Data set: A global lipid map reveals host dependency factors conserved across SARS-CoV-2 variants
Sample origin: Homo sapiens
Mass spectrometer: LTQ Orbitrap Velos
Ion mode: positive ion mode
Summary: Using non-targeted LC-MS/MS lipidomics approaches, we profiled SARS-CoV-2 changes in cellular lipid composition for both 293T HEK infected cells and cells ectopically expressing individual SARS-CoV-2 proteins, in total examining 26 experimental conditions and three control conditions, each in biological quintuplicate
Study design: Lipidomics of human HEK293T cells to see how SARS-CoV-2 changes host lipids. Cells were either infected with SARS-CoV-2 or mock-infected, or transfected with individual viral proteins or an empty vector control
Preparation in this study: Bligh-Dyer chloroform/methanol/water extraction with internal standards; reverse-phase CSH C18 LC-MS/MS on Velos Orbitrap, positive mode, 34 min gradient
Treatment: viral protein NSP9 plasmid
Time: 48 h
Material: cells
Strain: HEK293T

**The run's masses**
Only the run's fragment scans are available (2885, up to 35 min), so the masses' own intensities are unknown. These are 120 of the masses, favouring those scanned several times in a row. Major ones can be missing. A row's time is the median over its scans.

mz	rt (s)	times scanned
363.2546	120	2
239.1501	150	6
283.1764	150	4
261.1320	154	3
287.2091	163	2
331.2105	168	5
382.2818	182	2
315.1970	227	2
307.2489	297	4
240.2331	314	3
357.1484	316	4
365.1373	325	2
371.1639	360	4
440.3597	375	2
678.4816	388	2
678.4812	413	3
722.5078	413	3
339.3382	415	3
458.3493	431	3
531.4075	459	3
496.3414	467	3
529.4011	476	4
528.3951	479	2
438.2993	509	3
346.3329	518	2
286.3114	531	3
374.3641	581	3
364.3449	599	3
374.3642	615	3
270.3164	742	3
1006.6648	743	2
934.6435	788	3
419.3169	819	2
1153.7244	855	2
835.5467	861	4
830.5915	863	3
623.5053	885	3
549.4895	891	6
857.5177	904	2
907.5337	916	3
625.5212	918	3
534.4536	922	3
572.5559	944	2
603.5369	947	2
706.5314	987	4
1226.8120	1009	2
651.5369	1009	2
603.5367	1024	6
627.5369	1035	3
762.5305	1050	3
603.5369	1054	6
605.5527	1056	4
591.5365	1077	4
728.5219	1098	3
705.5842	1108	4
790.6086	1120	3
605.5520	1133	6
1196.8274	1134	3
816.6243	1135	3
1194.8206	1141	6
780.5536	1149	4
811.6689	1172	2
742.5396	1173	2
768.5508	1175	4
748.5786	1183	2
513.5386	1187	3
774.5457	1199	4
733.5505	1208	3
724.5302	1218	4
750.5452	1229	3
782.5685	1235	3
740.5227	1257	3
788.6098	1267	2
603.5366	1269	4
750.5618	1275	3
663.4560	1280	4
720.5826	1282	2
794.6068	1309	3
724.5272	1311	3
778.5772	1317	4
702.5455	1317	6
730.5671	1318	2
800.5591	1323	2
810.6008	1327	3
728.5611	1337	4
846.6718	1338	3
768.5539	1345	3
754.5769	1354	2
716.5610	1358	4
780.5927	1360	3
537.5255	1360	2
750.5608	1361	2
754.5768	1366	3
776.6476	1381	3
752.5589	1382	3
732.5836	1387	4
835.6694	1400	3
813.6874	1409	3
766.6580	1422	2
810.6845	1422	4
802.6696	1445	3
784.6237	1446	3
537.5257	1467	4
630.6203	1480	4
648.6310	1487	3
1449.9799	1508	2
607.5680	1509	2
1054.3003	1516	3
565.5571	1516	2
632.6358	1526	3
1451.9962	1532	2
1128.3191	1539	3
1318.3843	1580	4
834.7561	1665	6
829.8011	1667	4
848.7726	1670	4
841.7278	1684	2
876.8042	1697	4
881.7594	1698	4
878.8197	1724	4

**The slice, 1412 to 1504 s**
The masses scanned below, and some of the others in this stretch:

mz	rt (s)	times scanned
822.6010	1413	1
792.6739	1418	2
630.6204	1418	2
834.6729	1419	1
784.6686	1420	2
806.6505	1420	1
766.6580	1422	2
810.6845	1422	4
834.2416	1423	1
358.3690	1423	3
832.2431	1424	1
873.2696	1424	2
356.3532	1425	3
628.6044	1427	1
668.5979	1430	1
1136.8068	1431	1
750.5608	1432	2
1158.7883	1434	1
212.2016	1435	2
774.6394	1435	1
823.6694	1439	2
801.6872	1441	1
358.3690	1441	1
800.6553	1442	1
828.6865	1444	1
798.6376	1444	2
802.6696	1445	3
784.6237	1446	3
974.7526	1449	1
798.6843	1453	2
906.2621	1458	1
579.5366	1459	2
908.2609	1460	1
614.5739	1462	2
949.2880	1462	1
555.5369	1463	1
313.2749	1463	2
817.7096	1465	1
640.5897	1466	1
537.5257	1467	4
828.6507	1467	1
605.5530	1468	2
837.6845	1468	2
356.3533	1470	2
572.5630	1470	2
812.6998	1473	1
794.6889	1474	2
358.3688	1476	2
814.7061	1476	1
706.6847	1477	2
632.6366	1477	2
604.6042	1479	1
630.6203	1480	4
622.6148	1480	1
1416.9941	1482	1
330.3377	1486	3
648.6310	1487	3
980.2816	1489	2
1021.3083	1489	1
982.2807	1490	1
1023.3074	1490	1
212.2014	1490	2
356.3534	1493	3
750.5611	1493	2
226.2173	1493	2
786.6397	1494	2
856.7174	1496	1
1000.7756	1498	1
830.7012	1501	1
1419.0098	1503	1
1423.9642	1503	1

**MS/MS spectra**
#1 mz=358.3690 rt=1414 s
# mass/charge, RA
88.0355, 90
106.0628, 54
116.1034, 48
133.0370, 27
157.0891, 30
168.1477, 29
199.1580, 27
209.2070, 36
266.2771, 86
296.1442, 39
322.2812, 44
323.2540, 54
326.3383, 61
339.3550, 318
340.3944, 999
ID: Composition C22H48NO2+; not identified further. This scan alone may not settle the call. Much of the strong signal is not assigned to this ion.

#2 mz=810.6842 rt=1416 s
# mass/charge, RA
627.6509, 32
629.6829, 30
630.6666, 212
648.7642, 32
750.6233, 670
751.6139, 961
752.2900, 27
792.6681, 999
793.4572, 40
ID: Ion formula probably C48H92NO8+.

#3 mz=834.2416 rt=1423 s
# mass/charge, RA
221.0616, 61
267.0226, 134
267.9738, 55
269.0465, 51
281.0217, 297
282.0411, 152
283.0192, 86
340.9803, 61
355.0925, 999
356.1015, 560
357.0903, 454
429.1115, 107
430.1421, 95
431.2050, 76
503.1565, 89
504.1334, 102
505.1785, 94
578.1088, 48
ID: Reads as siloxane background ion. This scan alone may not settle the call.

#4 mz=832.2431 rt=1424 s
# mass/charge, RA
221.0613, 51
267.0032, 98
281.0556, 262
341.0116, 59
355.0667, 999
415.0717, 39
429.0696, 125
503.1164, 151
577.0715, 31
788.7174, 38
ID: Reads as siloxane background ion.

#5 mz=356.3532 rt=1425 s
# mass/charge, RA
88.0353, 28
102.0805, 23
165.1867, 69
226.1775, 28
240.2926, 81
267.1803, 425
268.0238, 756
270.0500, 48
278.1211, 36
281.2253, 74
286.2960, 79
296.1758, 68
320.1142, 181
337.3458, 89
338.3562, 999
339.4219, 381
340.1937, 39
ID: Ion formula probably C22H46NO2+. Much of the strong signal is not assigned to this ion.

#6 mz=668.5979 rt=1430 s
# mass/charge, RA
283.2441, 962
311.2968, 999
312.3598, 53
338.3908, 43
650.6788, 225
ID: Composition C42H79NNaO3+; not identified further. Another ion of the same compound would help confirm this.

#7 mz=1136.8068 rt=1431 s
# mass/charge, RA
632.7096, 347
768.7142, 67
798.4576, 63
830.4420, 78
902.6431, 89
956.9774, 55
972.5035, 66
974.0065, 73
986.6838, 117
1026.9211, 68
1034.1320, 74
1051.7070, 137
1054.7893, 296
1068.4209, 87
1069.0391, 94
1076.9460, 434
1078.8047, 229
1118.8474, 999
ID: Ion formula probably C60H114NO18+. This scan alone may not settle the call.

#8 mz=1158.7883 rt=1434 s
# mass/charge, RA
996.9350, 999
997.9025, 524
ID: Ion formula probably C60H113NNaO18+. Another ion of the same compound would help confirm this.

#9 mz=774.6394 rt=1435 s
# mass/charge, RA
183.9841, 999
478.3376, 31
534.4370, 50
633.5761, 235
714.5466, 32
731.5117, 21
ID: Ion formula probably C44H89NO7P+. This scan alone may not settle the call. Much of the strong signal is not assigned to this ion.

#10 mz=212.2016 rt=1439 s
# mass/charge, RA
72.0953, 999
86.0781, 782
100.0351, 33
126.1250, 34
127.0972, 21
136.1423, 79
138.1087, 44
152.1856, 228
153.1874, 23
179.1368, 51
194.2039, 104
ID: Ion formula probably C13H26NO+. This scan alone may not settle the call. Much of the strong signal is not assigned to this ion.

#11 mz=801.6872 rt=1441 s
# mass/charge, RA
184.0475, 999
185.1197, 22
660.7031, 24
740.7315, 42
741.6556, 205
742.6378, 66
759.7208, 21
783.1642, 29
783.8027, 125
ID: Ion formula probably C46H94N2O6P+. This scan alone may not settle the call.

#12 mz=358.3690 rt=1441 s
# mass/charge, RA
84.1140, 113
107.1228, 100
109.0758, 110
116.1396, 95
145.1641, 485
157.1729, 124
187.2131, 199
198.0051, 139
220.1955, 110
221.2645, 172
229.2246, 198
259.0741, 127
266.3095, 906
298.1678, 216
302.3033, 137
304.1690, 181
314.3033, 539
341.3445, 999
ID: Composition C22H48NO2+; not identified further. Much of the strong signal is not assigned to this ion.

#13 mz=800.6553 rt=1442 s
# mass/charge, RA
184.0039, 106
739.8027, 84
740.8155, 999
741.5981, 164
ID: Ion formula probably C46H91NO7P+. This scan alone may not settle the call. Much of the strong signal is not assigned to this ion.

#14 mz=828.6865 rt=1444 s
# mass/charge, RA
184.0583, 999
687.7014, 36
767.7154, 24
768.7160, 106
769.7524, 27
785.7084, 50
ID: Ion formula probably C48H95NO7P+. This scan alone may not settle the call.

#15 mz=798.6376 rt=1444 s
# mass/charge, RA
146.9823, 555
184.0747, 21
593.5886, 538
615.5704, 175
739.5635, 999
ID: Probably PC O-36:0, C44H90NO7P, as [M+Na]+.
Annotated peaks:
  m/z 739.5635 C41H81NaO7P+ (C3H9N lost)
  m/z 615.5704 C39H76NaO3+
  m/z 593.5886 C39H77O3+
  m/z 146.9823 C2H5NaO4P+

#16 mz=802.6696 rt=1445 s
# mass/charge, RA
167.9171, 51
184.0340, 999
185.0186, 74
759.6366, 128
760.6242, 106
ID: Ion formula probably C46H93NO7P+. This scan alone may not settle the call.

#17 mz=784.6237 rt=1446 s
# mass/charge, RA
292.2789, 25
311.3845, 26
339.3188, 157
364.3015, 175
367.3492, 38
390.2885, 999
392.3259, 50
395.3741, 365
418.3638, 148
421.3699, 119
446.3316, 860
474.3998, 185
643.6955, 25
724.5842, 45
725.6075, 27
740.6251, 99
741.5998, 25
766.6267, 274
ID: Ion formula probably C45H87NO7P+.

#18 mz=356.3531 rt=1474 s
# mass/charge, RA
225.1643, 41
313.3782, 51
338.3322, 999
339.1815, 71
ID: Ion formula probably C22H46NO2+. Much of the strong signal is not assigned to this ion.

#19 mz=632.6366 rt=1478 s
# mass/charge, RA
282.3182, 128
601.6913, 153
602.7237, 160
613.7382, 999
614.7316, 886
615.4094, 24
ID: Reads as inorganic or metal-containing ion.

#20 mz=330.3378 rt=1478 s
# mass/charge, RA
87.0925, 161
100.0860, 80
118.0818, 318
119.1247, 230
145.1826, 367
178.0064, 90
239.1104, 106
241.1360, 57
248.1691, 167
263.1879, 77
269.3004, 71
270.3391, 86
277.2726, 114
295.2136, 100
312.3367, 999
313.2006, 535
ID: Composition C20H44NO2+; not identified further. This scan alone may not settle the call. Much of the strong signal is not assigned to this ion.

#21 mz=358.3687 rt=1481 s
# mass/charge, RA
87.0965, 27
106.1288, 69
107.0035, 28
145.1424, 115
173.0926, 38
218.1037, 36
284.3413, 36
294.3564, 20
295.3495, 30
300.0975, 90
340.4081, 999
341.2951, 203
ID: Composition C22H48NO2+; not identified further. This scan alone may not settle the call.

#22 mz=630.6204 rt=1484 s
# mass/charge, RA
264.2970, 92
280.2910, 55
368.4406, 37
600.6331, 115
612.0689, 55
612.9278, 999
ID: Reads as inorganic or metal-containing ion.

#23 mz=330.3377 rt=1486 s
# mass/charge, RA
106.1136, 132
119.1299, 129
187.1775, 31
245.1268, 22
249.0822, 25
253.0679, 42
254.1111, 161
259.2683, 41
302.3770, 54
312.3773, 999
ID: Ion formula probably C20H44NO2+. Much of the strong signal is not assigned to this ion.

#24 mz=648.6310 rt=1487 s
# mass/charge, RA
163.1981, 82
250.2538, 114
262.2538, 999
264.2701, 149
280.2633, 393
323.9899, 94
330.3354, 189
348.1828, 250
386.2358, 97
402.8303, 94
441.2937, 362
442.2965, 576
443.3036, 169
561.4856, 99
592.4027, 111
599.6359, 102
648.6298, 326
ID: Probably Cer 42:2;O2, C42H81NO3, as [M+H]+.

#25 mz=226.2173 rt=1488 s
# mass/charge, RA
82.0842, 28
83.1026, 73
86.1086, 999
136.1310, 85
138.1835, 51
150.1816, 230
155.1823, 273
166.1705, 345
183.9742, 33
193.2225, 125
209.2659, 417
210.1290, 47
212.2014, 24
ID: Ion formula probably C14H28NO+.

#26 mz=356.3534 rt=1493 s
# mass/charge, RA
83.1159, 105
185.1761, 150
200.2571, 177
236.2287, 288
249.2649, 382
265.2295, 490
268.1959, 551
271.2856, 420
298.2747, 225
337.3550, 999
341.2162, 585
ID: Ion formula probably C22H46NO2+. Much of the strong signal is not assigned to this ion.

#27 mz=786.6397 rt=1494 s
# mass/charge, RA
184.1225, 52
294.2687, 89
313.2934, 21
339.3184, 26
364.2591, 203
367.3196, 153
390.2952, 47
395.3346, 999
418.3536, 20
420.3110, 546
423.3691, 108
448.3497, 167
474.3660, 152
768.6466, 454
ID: Ion formula probably C45H89NO7P+. This scan alone may not settle the call.

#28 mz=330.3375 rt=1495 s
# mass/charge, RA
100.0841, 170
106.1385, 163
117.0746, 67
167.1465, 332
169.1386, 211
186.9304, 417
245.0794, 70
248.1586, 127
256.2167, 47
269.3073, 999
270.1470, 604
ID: Composition C20H44NO2+; not identified further. Much of the strong signal is not assigned to this ion.

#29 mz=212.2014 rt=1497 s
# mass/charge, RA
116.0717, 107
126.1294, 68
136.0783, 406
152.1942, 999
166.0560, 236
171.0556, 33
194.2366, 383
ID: Ion formula probably C13H26NO+. This scan alone may not settle the call. Much of the strong signal is not assigned to this ion.

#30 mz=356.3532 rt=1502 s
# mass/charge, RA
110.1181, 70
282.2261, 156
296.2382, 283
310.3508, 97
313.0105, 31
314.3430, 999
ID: Ion formula probably C22H46NO2+.
Structure candidates for C22H45NO2 [M+H]+, most likely first:
  9% 2-(hexylamino)hexadecanoic acid, CCCCCCCCCCCCCCC(NCCCCCC)C(=O)O
  4% 2-(undecylamino)undecanoic acid, CCCCCCCCCCCNC(CCCCCCCCC)C(=O)O
  87% not listed
Annotated peaks:
  m/z 314.3430 C20H44NO+ (C2H2O lost)

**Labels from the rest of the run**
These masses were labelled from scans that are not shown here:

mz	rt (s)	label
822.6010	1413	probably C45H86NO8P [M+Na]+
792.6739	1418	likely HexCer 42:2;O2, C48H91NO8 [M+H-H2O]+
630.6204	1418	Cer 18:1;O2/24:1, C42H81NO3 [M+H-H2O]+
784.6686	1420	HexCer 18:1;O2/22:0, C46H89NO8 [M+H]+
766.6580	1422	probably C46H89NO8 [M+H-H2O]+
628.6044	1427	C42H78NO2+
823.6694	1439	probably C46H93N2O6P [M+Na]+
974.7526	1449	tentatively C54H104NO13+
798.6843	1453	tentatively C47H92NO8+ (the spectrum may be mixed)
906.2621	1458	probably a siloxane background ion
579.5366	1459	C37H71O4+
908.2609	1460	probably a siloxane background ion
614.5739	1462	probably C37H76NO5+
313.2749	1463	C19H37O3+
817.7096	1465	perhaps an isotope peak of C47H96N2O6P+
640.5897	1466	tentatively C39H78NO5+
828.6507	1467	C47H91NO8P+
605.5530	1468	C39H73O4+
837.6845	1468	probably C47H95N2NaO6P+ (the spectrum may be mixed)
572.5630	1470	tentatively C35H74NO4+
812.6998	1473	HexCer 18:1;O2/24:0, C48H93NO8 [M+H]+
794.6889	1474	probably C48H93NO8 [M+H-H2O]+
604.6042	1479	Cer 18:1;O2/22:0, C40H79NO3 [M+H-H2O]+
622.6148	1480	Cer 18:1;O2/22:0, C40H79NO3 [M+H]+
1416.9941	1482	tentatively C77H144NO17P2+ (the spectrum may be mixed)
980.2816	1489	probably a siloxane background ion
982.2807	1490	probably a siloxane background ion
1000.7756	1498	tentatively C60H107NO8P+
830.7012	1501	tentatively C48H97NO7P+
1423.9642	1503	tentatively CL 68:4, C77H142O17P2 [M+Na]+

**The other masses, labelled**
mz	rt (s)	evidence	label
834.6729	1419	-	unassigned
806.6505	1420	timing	probably [M+Na]+ of the molecule that gives 784.6686 (HexCer 18:1;O2/22:0)
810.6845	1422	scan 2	tentatively C48H92NO8+
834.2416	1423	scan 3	probably a siloxane background ion
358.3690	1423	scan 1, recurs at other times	probably C22H48NO2+ (the spectrum may be mixed) (perhaps background, or a peak's tail)
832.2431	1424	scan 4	probably a siloxane background ion
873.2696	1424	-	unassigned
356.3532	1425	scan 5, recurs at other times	tentatively C22H46NO2+ (the spectrum may be mixed) (perhaps background, or a peak's tail)
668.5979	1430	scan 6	probably C42H79NNaO3+
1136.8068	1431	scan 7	tentatively C60H114NO18+
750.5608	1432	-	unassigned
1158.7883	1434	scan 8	tentatively C60H113NNaO18+
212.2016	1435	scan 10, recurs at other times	tentatively C13H26NO+ (the spectrum may be mixed) (perhaps background, or a peak's tail)
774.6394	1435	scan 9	tentatively C44H89NO7P+ (the spectrum may be mixed)
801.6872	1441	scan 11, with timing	probably [M+H]+ of the molecule that gives 823.6694 (C46H93N2O6P)
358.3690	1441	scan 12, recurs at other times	probably C22H48NO2+ (the spectrum may be mixed) (perhaps background, or a peak's tail)
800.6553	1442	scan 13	tentatively C46H91NO7P+ (the spectrum may be mixed)
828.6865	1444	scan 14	tentatively C48H95NO7P+
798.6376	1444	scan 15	likely PC O-36:0, C44H90NO7P [M+Na]+
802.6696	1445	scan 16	tentatively C46H93NO7P+
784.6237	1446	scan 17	tentatively C45H87NO7P+
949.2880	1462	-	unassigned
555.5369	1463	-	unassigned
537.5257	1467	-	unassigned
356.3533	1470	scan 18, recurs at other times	tentatively C22H46NO2+ (the spectrum may be mixed) (perhaps background, or a peak's tail)
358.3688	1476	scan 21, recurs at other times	probably C22H48NO2+ (perhaps background, or a peak's tail)
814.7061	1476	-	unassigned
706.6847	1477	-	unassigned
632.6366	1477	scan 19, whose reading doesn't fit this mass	unassigned
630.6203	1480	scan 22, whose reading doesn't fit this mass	unassigned
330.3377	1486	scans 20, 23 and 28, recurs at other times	probably C20H44NO2+ (the spectrum may be mixed) (perhaps background, or a peak's tail)
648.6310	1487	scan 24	likely Cer 42:2;O2, C42H81NO3 [M+H]+
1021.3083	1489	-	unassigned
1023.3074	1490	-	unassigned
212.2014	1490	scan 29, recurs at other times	tentatively C13H26NO+ (the spectrum may be mixed) (perhaps background, or a peak's tail)
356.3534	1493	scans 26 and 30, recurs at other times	tentatively C22H46NO2+ (the spectrum may be mixed) (perhaps background, or a peak's tail)
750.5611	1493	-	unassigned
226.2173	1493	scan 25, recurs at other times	tentatively C14H28NO+ (perhaps background, or a peak's tail)
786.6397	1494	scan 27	tentatively C45H89NO7P+
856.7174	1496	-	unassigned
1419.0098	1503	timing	probably [M+NH4]+ of the molecule that gives 1423.9642 (tentatively CL 68:4)

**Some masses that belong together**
- At 1420 s, 2 masses probably come from one molecule, HexCer 18:1;O2/22:0 (C46H89NO8): 784.6686 [M+H]+ and 806.6505 [M+Na]+.
- At 1439 s, 2 masses probably come from one molecule, C46H93N2O6P: 823.6694 [M+Na]+ and 801.6872 [M+H]+.
- At 1503 s, 2 masses probably come from one molecule, tentatively CL 68:4 (C77H142O17P2): 1423.9642 [M+Na]+ and 1419.0098 [M+NH4]+.